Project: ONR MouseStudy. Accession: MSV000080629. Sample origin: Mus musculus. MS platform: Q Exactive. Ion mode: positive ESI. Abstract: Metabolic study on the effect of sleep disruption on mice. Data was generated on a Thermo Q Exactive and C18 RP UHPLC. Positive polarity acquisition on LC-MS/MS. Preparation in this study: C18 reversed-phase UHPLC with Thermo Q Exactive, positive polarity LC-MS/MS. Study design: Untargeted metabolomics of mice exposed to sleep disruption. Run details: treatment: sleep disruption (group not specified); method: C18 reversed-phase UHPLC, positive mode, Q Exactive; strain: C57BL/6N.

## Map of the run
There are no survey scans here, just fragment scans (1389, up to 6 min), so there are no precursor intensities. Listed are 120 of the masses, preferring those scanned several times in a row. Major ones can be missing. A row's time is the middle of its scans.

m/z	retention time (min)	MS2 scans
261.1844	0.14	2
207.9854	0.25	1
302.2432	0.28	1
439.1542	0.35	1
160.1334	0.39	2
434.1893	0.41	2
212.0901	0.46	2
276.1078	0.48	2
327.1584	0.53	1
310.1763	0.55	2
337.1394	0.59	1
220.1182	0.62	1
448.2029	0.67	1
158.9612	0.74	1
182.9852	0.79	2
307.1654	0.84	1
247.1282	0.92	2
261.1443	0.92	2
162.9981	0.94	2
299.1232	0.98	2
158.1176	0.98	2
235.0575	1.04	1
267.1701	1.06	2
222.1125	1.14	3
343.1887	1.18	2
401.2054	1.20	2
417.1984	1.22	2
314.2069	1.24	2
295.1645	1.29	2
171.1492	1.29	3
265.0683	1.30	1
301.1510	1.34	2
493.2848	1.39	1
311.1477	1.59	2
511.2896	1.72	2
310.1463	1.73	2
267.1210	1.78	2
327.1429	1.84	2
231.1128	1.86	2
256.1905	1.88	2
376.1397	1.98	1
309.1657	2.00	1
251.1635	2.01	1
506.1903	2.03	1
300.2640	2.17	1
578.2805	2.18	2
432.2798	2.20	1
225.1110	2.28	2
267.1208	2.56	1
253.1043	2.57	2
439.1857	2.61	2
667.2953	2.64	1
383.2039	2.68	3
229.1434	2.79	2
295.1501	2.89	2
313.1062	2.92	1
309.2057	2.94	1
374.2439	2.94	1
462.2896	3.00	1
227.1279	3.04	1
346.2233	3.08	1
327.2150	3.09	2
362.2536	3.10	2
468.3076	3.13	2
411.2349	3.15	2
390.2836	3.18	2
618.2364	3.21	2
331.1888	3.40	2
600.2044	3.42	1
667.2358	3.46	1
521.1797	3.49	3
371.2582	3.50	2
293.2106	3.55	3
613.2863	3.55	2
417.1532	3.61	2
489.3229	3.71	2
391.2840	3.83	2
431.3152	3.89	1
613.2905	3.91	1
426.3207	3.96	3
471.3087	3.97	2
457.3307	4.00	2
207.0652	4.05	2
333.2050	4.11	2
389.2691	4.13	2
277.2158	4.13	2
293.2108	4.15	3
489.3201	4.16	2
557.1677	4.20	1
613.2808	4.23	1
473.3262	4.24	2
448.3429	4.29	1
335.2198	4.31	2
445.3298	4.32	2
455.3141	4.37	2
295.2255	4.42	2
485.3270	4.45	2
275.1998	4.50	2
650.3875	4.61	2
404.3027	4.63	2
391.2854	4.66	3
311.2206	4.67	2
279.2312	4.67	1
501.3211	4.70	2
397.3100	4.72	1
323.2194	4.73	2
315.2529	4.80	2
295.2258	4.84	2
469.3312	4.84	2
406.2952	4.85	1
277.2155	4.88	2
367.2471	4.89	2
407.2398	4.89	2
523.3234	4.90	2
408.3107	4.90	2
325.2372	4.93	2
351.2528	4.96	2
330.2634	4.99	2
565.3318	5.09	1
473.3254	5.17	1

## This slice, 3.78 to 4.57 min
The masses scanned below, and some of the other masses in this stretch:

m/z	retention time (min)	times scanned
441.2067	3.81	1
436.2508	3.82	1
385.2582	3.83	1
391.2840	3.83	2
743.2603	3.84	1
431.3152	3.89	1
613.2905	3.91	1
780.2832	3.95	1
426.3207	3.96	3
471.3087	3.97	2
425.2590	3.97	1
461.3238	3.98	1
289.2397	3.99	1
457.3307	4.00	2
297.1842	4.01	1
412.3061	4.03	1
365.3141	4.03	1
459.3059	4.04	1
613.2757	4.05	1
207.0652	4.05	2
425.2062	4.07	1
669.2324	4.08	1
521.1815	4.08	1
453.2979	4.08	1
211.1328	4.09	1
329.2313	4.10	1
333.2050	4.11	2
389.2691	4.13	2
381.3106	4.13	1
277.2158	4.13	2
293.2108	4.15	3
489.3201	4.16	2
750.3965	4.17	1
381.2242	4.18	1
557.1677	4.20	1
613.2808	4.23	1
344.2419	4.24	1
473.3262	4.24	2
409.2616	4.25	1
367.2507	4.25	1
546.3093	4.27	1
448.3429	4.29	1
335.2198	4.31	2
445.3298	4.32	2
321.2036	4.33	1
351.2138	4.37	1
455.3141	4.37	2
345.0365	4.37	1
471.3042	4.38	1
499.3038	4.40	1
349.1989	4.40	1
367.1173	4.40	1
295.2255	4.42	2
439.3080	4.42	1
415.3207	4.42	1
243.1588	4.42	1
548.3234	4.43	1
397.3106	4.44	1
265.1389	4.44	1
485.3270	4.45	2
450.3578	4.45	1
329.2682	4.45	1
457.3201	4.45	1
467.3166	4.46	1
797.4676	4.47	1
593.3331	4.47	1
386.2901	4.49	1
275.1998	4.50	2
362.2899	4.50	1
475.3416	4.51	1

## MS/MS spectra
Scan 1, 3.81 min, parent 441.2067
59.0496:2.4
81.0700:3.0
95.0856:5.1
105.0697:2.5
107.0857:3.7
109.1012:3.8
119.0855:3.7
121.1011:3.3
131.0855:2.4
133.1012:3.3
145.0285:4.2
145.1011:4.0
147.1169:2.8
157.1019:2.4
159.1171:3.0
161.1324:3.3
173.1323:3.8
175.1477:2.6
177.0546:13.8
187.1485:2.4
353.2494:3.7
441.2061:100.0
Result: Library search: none. Tentative formulas, best first: C29H29O4+, score 0.36; C26H33O4S+, score 0.14. Low-mass fragments fit 173.1323 C13H17+, 161.1324 C12H17+, 159.1171 C12H15+, 157.1019 C12H13+, 147.1169 C11H15+, 145.1011 C11H13+, 133.1012 C10H13+, 131.0855 C10H11+, 119.0855 C9H11+, 109.1012 C8H13+, 107.0857 C8H11+, 105.0697 C8H9+, 95.0856 C7H11+, 81.0700 C6H9+, 59.0496 C3H7O+.

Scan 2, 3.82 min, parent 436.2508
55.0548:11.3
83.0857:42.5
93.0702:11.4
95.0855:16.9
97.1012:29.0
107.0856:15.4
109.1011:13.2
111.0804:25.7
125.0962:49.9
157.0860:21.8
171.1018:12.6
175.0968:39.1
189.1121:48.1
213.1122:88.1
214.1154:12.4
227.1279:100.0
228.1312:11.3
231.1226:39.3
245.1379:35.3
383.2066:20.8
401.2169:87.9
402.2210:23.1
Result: Ion formula probably C20H38NO9+.
Fragment ions: 55.0548 C4H7+; 83.0857 C6H11+; 93.0702 C7H9+; 95.0855 C7H11+; 97.1012 C7H13+; 107.0856 C8H11+; 109.1011 C8H13+; 111.0804 C7H11O+; 125.0962 C8H13O+; 157.0860 C8H13O3+; 171.1018 C9H15O3+; 175.0968 C8H15O4+; 189.1121 C9H17O4+; 213.1122 C11H17O4+; 227.1279 C12H19O4+; 231.1226 C11H19O5+; 245.1379 C12H21O5+; 383.2066 C20H31O7+ (2 H2O + NH3 lost); 401.2169 C20H33O8+ (H2O + NH3 lost)

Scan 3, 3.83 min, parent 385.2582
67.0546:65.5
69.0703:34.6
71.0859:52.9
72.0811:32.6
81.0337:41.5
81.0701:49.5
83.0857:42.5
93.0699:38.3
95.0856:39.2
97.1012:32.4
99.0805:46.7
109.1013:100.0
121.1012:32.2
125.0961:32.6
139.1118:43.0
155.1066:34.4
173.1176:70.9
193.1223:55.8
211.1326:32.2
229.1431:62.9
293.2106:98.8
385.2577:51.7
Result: Tentatively the lipid MG 18:3;O2 (C21H36O6, [M+H]+). Estimated probability 0.61.
Fragment ions: 67.0546 C5H7+; 69.0703 C5H9+; 71.0859 C5H11+; 81.0337 C5H5O+; 81.0701 C6H9+; 83.0857 C6H11+; 93.0699 C7H9+; 95.0856 C7H11+; 97.1012 C7H13+; 99.0805 C6H11O+; 109.1013 C8H13+; 125.0961 C8H13O+; 139.1118 C9H15O+; 155.1066 C9H15O2+; 173.1176 C9H17O3+; 193.1223 C12H17O2+; 211.1326 C12H19O3+; 229.1431 C12H21O4+; 293.2106 C18H29O3+ (C3H8O3 lost); 385.2577 C21H37O6+ (precursor)

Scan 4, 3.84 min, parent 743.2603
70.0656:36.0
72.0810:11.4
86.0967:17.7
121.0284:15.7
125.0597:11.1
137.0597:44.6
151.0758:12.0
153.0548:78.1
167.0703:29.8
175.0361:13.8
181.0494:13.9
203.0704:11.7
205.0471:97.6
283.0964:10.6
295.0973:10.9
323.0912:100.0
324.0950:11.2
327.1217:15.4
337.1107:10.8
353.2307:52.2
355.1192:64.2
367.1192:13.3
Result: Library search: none. Formula: undetermined. Low-mass fragments fit 86.0967 C5H12N+, 72.0810 C4H10N+, 70.0656 C4H8N+. Often a marker: 86.0967 (leucine or isoleucine immonium), 70.0656 (proline immonium); isomers are possible.

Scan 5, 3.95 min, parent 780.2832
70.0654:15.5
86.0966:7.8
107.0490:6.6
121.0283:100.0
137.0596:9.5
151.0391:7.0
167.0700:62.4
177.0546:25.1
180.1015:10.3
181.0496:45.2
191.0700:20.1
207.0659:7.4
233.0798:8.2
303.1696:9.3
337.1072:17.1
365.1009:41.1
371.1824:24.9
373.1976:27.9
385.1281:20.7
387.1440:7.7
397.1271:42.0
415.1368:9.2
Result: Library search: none. Formula: undetermined. Low-mass fragments fit 86.0966 C5H12N+, 70.0654 C4H8N+. Often a marker: 70.0654 (proline immonium); isomers are possible.

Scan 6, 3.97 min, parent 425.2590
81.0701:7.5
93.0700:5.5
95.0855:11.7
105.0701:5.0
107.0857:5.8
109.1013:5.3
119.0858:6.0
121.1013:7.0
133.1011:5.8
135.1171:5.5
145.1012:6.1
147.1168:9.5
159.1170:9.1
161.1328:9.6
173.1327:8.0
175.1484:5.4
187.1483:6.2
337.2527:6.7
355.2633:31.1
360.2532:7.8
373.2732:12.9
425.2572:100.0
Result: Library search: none. Formula: undetermined. Low-mass fragments fit 173.1327 C13H17+, 161.1328 C12H17+, 159.1170 C12H15+, 147.1168 C11H15+, 145.1012 C11H13+, 135.1171 C10H15+, 133.1011 C10H13+, 119.0858 C9H11+, 109.1013 C8H13+, 107.0857 C8H11+, 105.0701 C8H9+, 95.0855 C7H11+, 93.0700 C7H9+, 81.0701 C6H9+.

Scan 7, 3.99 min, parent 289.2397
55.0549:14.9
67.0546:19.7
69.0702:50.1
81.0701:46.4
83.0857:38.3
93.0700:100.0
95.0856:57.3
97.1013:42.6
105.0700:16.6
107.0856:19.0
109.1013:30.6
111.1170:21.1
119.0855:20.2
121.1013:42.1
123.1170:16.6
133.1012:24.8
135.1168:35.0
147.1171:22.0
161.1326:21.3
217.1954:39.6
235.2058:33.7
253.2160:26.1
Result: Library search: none. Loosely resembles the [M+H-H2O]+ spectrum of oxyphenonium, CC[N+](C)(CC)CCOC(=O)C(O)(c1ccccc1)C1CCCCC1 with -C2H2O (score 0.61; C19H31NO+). Formula: undetermined. Low-mass fragments fit 111.1170 C8H15+, 97.1013 C7H13+, 83.0857 C6H11+, 81.0701 C6H9+, 69.0702 C5H9+, 67.0546 C5H7+, 55.0549 C4H7+.

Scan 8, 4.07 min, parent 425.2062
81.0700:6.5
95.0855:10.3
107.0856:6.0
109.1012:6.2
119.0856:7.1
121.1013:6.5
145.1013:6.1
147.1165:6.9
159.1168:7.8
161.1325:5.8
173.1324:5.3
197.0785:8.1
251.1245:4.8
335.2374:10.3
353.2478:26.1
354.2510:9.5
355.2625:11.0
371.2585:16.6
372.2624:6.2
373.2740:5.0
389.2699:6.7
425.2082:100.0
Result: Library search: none. Formula: undetermined. Low-mass fragments fit 173.1324 C13H17+, 161.1325 C12H17+, 159.1168 C12H15+, 147.1165 C11H15+, 145.1013 C11H13+, 119.0856 C9H11+, 109.1012 C8H13+, 107.0856 C8H11+, 95.0855 C7H11+, 81.0700 C6H9+.

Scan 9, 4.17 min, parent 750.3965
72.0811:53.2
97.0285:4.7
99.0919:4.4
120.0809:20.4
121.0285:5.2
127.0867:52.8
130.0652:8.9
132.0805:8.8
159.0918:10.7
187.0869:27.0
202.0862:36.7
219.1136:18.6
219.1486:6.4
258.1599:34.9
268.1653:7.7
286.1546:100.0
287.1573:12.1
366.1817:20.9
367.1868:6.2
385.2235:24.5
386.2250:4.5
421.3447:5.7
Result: Ion C42H52N7O6+, likely [M+H]+ of C42H51N7O6; structure open. Estimated probability 0.98. Likely class: Polypeptides.
Fragment ions: 72.0811 C4H10N+; 97.0285 C5H5O2+; 99.0919 C5H11N2+; 120.0809 C8H10N+; 121.0285 C7H5O2+; 127.0867 C6H11N2O+; 130.0652 C9H8N+; 132.0805 C9H10N+; 159.0918 C10H11N2+; 187.0869 C11H11N2O+; 202.0862 C12H12NO2+; 219.1136 C12H15N2O2+; 219.1486 C13H19N2O+; 258.1599 C15H20N3O+; 268.1653 C13H22N3O3+; 286.1546 C16H20N3O2+; 366.1817 C21H24N3O3+; 385.2235 C21H29N4O3+
Chance of each structure for C42H51N7O6 [M+H]+: COC(=O)C(Cc1c[nH]c2ccccc12)NC(=O)C(Cc1ccccc1)NC(=O)C(NC(=O)C(Cc1c[nH]c2ccccc12)NC(=O)C(N)C(C)C)C(C)C (in silico) 15%; something else 85%

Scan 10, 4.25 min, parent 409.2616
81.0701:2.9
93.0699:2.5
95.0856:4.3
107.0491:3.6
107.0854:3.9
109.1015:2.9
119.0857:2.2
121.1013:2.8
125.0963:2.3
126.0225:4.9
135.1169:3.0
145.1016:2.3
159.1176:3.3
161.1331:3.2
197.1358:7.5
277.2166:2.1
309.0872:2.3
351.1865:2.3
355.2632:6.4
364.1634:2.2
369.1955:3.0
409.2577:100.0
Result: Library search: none. Formula: undetermined. Low-mass fragments fit 161.1331 C12H17+, 159.1176 C12H15+, 145.1016 C11H13+, 135.1169 C10H15+, 125.0963 C8H13O+, 119.0857 C9H11+, 109.1015 C8H13+, 107.0854 C8H11+, 95.0856 C7H11+, 93.0699 C7H9+, 81.0701 C6H9+.

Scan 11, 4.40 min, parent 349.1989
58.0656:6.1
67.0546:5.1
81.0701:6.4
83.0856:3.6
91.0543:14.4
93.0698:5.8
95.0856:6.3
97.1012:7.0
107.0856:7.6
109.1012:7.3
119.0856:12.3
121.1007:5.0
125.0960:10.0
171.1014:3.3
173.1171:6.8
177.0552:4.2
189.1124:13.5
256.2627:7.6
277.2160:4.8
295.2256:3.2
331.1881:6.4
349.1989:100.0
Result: Ion formula probably C18H30NaO5+. This scan alone may not settle the call. Estimated probability 0.74.
Fragment ions: 67.0546 C5H7+; 81.0701 C6H9+; 83.0856 C6H11+; 91.0543 C7H7+; 93.0698 C7H9+; 95.0856 C7H11+; 97.1012 C7H13+; 107.0856 C8H11+; 109.1012 C8H13+; 119.0856 C9H11+; 125.0960 C8H13O+; 171.1014 C9H15O3+; 173.1171 C9H17O3+; 177.0552 C10H9O3+; 189.1124 C9H17O4+; 331.1881 C18H28NaO4+ (H2O lost); 349.1989 C18H30NaO5+ (precursor)

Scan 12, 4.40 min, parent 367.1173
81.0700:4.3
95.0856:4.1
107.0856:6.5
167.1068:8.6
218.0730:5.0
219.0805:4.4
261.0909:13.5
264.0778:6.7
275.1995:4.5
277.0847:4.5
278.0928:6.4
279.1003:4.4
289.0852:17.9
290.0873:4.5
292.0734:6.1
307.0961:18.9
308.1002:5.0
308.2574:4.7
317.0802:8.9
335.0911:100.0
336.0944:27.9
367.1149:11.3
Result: Ion C21H19O6+, likely [M+H]+ of C21H18O6; structure open. Estimated probability 0.77.
Fragment ions: 81.0700 C6H9+; 95.0856 C7H11+; 107.0856 C8H11+; 219.0805 C16H11O+; 261.0909 C18H13O2+; 277.0847 C18H13O3+ (C3H6O3 lost); 279.1003 C18H15O3+ (C3H4O3 lost); 289.0852 C19H13O3+ (C2H6O3 lost); 307.0961 C19H15O4+ (C2H4O2 lost); 317.0802 C20H13O4+; 335.0911 C20H15O5+ (CH4O lost); 367.1149 C21H19O6+ (precursor)

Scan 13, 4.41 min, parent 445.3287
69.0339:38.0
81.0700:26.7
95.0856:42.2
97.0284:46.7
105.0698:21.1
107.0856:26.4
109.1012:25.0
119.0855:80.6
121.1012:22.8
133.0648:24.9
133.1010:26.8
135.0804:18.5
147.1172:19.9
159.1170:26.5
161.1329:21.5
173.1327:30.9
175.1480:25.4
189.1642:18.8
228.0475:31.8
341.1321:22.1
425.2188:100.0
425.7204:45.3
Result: Ion formula probably C28H45O4+. This scan alone may not settle the call. Estimated probability 0.88.
Fragment ions: 69.0339 C4H5O+; 81.0700 C6H9+; 95.0856 C7H11+; 97.0284 C5H5O2+; 105.0698 C8H9+; 107.0856 C8H11+; 109.1012 C8H13+; 119.0855 C9H11+; 133.0648 C9H9O+; 133.1010 C10H13+; 135.0804 C9H11O+; 147.1172 C11H15+; 159.1170 C12H15+; 161.1329 C12H17+; 173.1327 C13H17+; 175.1480 C13H19+; 189.1642 C14H21+

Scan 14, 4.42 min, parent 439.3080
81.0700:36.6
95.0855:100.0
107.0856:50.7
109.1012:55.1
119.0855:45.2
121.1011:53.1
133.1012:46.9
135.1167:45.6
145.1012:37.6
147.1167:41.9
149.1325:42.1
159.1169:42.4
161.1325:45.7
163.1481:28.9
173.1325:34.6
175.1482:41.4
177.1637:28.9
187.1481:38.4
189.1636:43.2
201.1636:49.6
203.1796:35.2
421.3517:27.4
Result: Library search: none. Formula: undetermined. Low-mass fragments fit 173.1325 C13H17+, 163.1481 C12H19+, 161.1325 C12H17+, 159.1169 C12H15+, 149.1325 C11H17+, 147.1167 C11H15+, 145.1012 C11H13+, 135.1167 C10H15+, 133.1012 C10H13+, 119.0855 C9H11+, 109.1012 C8H13+, 107.0856 C8H11+, 95.0855 C7H11+, 81.0700 C6H9+.

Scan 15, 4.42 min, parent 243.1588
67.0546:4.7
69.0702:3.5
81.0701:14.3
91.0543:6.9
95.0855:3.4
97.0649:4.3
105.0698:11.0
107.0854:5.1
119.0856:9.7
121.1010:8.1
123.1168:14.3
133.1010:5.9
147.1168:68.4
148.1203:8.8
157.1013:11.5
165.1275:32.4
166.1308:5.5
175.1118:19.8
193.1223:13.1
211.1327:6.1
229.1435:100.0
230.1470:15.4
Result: Tentatively the lipid FA 12:2;O2 methyl ester (C13H22O4, [M+H]+). Estimated probability 0.54.
Fragment ions: 67.0546 C5H7+; 81.0701 C6H9+; 91.0543 C7H7+; 97.0649 C6H9O+; 105.0698 C8H9+; 107.0854 C8H11+; 119.0856 C9H11+; 123.1168 C9H15+; 133.1010 C10H13+; 147.1168 C11H15+; 157.1013 C12H13+; 165.1275 C11H17O+ (C2H6O3 lost); 175.1118 C12H15O+; 193.1223 C12H17O2+; 211.1327 C12H19O3+ (CH4O lost); 229.1435 C12H21O4+ (CH2 lost)

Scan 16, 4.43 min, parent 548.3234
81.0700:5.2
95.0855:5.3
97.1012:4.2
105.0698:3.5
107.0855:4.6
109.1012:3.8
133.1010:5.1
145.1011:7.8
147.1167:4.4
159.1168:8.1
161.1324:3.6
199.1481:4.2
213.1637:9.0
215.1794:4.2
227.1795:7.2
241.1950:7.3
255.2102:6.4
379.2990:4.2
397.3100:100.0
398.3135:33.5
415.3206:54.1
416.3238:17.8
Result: Ion C27H50NO8S+, likely [M+NH4]+ of C27H46O8S; structure open.

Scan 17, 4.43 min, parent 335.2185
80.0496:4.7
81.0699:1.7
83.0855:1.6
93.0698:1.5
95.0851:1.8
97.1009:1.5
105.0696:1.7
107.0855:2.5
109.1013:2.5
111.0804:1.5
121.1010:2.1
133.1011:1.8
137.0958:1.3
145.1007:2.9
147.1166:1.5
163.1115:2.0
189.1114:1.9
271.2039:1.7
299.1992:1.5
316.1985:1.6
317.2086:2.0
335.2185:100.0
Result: Ion C18H32NaO4+, likely [M+Na]+ of C18H32O4; structure open. Estimated probability 0.71.
Fragment ions: 81.0699 C6H9+; 83.0855 C6H11+; 93.0698 C7H9+; 95.0851 C7H11+; 97.1009 C7H13+; 105.0696 C8H9+; 107.0855 C8H11+; 109.1013 C8H13+; 111.0804 C7H11O+; 133.1011 C10H13+; 137.0958 C9H13O+; 145.1007 C11H13+; 147.1166 C11H15+; 163.1115 C11H15O+; 189.1114 C9H17O4+; 271.2039 C17H28NaO+ (CH2O2 + H2O lost); 317.2086 C18H30NaO3+ (H2O lost); 335.2185 C18H32NaO4+ (precursor)

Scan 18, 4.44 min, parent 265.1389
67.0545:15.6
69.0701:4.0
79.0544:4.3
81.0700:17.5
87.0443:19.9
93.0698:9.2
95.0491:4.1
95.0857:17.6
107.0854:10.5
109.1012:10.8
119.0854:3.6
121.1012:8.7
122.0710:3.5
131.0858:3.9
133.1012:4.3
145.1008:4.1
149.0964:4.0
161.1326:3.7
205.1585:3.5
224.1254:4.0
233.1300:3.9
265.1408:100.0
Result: Appears at about the same time as scan 15, and the two masses fit one molecule, C13H22O4, as [M+H]+ there and [M+Na]+ here. The ion is then C13H22NaO4+.
Fragment ions: 67.0545 C5H7+; 69.0701 C5H9+; 79.0544 C6H7+; 81.0700 C6H9+; 87.0443 C4H7O2+; 93.0698 C7H9+; 95.0491 C6H7O+; 95.0857 C7H11+; 107.0854 C8H11+; 109.1012 C8H13+; 119.0854 C9H11+; 131.0858 C10H11+; 133.1012 C10H13+; 145.1008 C11H13+; 149.0964 C10H13O+; 161.1326 C12H17+; 265.1408 C13H22NaO4+ (precursor)

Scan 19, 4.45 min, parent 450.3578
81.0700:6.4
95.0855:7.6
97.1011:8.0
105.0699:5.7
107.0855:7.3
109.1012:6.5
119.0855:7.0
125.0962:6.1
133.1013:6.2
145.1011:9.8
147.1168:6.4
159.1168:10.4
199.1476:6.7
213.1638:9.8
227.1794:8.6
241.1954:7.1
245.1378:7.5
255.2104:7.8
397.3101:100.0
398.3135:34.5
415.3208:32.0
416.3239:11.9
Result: Ion C27H48NO4+, likely [M+NH4]+ of C27H44O4; structure open. Estimated probability 0.90. Likely class: Steroids and steroid derivatives.
Fragment ions: 81.0700 C6H9+; 95.0855 C7H11+; 97.1011 C7H13+; 105.0699 C8H9+; 107.0855 C8H11+; 109.1012 C8H13+; 119.0855 C9H11+; 125.0962 C8H13O+; 133.1013 C10H13+; 145.1011 C11H13+; 147.1168 C11H15+; 159.1168 C12H15+; 199.1476 C15H19+; 213.1638 C16H21+; 227.1794 C17H23+; 241.1954 C18H25+; 397.3101 C27H41O2+ (2 H2O + NH3 lost); 415.3208 C27H43O3+ (H2O + NH3 lost)
Chance of each structure for C27H44O4 [M+NH4]+: 3beta,7alpha-Dihydroxy-5-cholestenoate, CC(CCCC(C)C1CCC2C3C(O)C=C4CC(O)CCC4(C)C3CCC12C)C(=O)O 17%; CC(CCCC(C)C1CCC2C3=CCC4CC(O)CCC4(C)C3CC(O)C21C)C(=O)O (in silico) 3%; something else 80%

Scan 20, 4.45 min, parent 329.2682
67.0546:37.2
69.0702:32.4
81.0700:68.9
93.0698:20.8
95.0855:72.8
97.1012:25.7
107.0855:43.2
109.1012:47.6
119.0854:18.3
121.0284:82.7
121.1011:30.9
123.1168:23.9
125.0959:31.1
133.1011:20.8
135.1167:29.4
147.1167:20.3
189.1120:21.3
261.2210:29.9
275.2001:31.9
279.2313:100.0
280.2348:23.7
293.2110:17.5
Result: Ion C19H37O4+, likely [M+H]+ of C19H36O4; structure open. Estimated probability 0.84.
Fragment ions: 67.0546 C5H7+; 69.0702 C5H9+; 81.0700 C6H9+; 93.0698 C7H9+; 95.0855 C7H11+; 97.1012 C7H13+; 107.0855 C8H11+; 109.1012 C8H13+; 119.0854 C9H11+; 123.1168 C9H15+; 125.0959 C8H13O+; 133.1011 C10H13+; 135.1167 C10H15+; 147.1167 C11H15+; 189.1120 C9H17O4+; 261.2210 C18H29O+; 279.2313 C18H31O2+

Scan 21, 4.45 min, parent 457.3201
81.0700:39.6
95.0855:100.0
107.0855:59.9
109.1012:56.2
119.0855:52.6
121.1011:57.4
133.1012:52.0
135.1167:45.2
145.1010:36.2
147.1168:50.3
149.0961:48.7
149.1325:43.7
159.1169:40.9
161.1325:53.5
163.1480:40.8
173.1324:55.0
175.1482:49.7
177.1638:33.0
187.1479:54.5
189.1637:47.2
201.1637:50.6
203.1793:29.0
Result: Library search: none. Tentative formulas, best first: C31H41N2O+, score 0.33. Low-mass fragments fit 173.1324 C13H17+, 163.1480 C12H19+, 161.1325 C12H17+, 159.1169 C12H15+, 149.1325 C11H17+, 147.1168 C11H15+, 145.1010 C11H13+, 135.1167 C10H15+, 133.1012 C10H13+, 119.0855 C9H11+, 109.1012 C8H13+, 107.0855 C8H11+, 95.0855 C7H11+, 81.0700 C6H9+.

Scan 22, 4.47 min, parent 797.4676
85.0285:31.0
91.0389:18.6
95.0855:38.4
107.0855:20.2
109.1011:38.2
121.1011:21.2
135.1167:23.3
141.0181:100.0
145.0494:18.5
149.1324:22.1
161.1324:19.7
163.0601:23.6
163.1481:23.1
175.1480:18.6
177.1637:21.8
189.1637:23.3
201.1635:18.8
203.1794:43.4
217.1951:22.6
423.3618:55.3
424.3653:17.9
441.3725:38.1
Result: [M+H]+ of C42H68O14; a weak lead is Soyasaponin III, CC1(C)CC(O)C2(C)CCC3(C)C(=CCC4C5(C)CCC(OC6OC(C(=O)O)C(O)C(O)C6OC6OC(CO)C(O)C(O)C6O)C(C)(CO)C5CCC43C)C2C1 or something close to it. Estimated probability 0.52.
Fragment ions: 85.0285 C4H5O2+; 91.0389 C3H7O3+; 95.0855 C7H11+; 107.0855 C8H11+; 109.1011 C8H13+; 135.1167 C10H15+; 141.0181 C6H5O4+; 145.0494 C6H9O4+; 149.1324 C11H17+; 161.1324 C12H17+; 163.0601 C6H11O5+; 163.1481 C12H19+; 175.1480 C13H19+; 177.1637 C13H21+; 189.1637 C14H21+; 201.1635 C15H21+; 203.1794 C15H23+; 217.1951 C16H25+; 423.3618 C30H47O+; 441.3725 C30H49O2+
Chance of each structure for C42H68O14 [M+H]+: Soyasaponin III, CC1(C)CC(O)C2(C)CCC3(C)C(=CCC4C5(C)CCC(OC6OC(C(=O)O)C(O)C(O)C6OC6OC(CO)C(O)C(O)C6O)C(C)(CO)C5CCC43C)C2C1 29%; something else 71%

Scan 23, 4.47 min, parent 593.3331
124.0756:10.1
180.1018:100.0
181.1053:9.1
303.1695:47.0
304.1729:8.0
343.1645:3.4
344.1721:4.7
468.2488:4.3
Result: [M+H]+ of C33H44N4O6; best candidate, uncertain: Urobilinogen, CCC1=C(C)C(Cc2[nH]c(Cc3[nH]c(CC4NC(=O)C(C)=C4CC)c(C)c3CCC(=O)O)c(CCC(=O)O)c2C)NC1=O. Estimated probability 0.65. Likely class: Tetrapyrroles and derivatives.
Fragment ions: 124.0756 C7H10NO+; 180.1018 C10H14NO2+; 303.1695 C17H23N2O3+; 468.2488 C26H34N3O5+
Chance of each structure for C33H44N4O6 [M+H]+: Urobilinogen, CCC1=C(C)C(Cc2[nH]c(Cc3[nH]c(CC4NC(=O)C(C)=C4CC)c(C)c3CCC(=O)O)c(CCC(=O)O)c2C)NC1=O 65%; CCC1=C(C)C(Cc2[nH]c(Cc3[nH]c(CC4NC(=O)C(CC)=C4C)c(C)c3CCC(=O)O)c(CCC(=O)O)c2C)NC1=O 6%; something else 29%

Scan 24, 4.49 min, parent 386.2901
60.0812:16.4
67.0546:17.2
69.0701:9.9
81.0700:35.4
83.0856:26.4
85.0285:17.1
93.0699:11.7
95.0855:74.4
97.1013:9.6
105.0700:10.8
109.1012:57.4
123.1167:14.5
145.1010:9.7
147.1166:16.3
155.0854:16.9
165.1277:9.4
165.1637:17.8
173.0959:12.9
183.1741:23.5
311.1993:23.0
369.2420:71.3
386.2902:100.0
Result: Ion formula probably C21H40NO5+. Estimated probability 0.76.
Fragment ions: 60.0812 C3H10N+; 67.0546 C5H7+; 69.0701 C5H9+; 81.0700 C6H9+; 83.0856 C6H11+; 85.0285 C4H5O2+; 93.0699 C7H9+; 95.0855 C7H11+; 97.1013 C7H13+; 105.0700 C8H9+; 109.1012 C8H13+; 123.1167 C9H15+; 145.1010 C11H13+; 147.1166 C11H15+; 155.0854 C12H11+; 165.1277 C11H17O+; 165.1637 C12H21+; 173.0959 C12H13O+; 183.1741 C12H23O+; 386.2902 C21H40NO5+ (precursor)

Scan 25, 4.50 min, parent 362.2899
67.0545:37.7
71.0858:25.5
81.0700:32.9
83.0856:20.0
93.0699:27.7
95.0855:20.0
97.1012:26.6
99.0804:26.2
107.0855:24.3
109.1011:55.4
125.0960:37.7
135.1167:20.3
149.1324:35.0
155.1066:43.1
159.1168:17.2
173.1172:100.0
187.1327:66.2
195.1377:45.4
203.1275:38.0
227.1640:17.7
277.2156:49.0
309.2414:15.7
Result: Ion C19H40NO5+, likely [M+NH4]+ of C19H36O5; structure open. Estimated probability 0.98. Likely class: Fatty Acyls.
Fragment ions: 67.0545 C5H7+; 71.0858 C5H11+; 81.0700 C6H9+; 83.0856 C6H11+; 93.0699 C7H9+; 95.0855 C7H11+; 97.1012 C7H13+; 99.0804 C6H11O+; 107.0855 C8H11+; 109.1011 C8H13+; 125.0960 C8H13O+; 135.1167 C10H15+; 149.1324 C11H17+; 155.1066 C9H15O2+; 159.1168 C12H15+; 173.1172 C9H17O3+; 187.1327 C10H19O3+; 195.1377 C12H19O2+; 203.1275 C10H19O4+; 277.2156 C18H29O2+; 309.2414 C19H33O3+ (2 H2O + NH3 lost)

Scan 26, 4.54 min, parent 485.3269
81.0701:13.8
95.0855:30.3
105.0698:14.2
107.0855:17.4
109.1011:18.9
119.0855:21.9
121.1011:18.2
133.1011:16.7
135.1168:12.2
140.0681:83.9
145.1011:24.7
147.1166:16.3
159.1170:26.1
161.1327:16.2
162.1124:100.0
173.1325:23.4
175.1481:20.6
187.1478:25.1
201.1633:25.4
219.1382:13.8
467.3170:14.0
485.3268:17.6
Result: The ion is C30H45O5+. Estimated probability 1.00.
Fragment ions: 81.0701 C6H9+; 95.0855 C7H11+; 105.0698 C8H9+; 107.0855 C8H11+; 109.1011 C8H13+; 119.0855 C9H11+; 133.1011 C10H13+; 135.1168 C10H15+; 145.1011 C11H13+; 147.1166 C11H15+; 159.1170 C12H15+; 161.1327 C12H17+; 173.1325 C13H17+; 175.1481 C13H19+; 187.1478 C14H19+; 201.1633 C15H21+; 219.1382 C14H19O2+; 467.3170 C30H43O4+ (H2O lost); 485.3268 C30H45O5+ (precursor)

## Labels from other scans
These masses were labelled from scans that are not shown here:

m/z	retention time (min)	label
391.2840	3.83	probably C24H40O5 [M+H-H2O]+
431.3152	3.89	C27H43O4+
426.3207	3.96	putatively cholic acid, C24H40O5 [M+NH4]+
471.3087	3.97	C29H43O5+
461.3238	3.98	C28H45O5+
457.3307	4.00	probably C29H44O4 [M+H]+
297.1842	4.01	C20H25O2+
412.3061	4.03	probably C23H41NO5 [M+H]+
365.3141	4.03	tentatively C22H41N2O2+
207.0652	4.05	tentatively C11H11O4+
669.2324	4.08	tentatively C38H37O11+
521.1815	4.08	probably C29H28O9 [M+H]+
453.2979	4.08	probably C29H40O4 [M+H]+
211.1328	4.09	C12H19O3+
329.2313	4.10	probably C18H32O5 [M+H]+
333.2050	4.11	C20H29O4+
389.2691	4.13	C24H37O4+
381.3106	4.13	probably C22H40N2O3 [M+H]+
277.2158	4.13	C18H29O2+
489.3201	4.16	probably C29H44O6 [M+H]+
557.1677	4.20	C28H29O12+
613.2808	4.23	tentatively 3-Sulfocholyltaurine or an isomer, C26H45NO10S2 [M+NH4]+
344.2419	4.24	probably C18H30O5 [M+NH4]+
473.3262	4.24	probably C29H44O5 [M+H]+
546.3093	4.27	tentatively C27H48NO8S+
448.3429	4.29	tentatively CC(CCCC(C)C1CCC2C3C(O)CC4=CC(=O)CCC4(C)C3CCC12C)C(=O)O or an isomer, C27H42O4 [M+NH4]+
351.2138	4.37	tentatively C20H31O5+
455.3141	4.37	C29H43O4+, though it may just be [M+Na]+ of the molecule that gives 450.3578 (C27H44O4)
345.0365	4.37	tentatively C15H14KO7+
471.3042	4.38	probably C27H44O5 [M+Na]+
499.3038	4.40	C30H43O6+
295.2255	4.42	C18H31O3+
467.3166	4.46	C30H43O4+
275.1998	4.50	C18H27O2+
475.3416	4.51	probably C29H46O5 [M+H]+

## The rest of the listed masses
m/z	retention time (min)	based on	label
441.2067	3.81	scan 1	unassigned
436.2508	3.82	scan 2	tentatively C20H38NO9+
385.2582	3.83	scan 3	tentatively MG 18:3;O2, C21H36O6 [M+H]+
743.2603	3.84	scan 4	unassigned
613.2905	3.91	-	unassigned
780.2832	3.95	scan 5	unassigned
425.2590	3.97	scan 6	unassigned
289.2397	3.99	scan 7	unassigned
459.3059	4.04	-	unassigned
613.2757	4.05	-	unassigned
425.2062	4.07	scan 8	unassigned
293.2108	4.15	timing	probably [M+H-2H2O]+ of the molecule that gives 329.2313 (C18H32O5)
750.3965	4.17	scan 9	probably C42H51N7O6 [M+H]+
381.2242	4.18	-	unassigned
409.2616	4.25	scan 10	unassigned
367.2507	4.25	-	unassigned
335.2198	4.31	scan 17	probably C18H32O4 [M+Na]+
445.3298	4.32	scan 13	tentatively C28H45O4+
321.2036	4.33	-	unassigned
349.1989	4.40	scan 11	tentatively C18H30NaO5+
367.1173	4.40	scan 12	probably C21H18O6 [M+H]+
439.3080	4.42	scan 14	unassigned
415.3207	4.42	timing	probably [M+H-H2O]+ of the molecule that gives 450.3578 (C27H44O4)
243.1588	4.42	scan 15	tentatively FA 12:2;O2 methyl ester, C13H22O4 [M+H]+
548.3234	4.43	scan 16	probably C27H46O8S [M+NH4]+
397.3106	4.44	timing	probably [M+H-2H2O]+ of the molecule that gives 450.3578 (C27H44O4)
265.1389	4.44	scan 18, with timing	probably [M+Na]+ of the molecule that gives 243.1588 (tentatively FA 12:2;O2 methyl ester)
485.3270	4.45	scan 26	C30H45O5+
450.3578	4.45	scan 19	probably C27H44O4 [M+NH4]+
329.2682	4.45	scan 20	probably C19H36O4 [M+H]+
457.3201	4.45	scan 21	unassigned
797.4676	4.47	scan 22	tentatively Soyasaponin III or an isomer, C42H68O14 [M+H]+
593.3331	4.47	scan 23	tentatively Urobilinogen, C33H44N4O6 [M+H]+
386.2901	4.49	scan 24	tentatively C21H40NO5+
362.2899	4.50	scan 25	probably C19H36O5 [M+NH4]+

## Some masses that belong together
- At 4.10 min, 2 masses probably come from one molecule, C18H32O5: 329.2313 [M+H]+ and 293.2108 [M+H-2H2O]+.
- At 4.42 min, 2 masses probably come from one molecule, tentatively FA 12:2;O2 methyl ester (C13H22O4): 243.1588 [M+H]+ and 265.1389 [M+Na]+.
- At 4.45 min, 3 masses probably come from one molecule, C27H44O4: 450.3578 [M+NH4]+, 415.3207 [M+H-H2O]+ and 397.3106 [M+H-2H2O]+.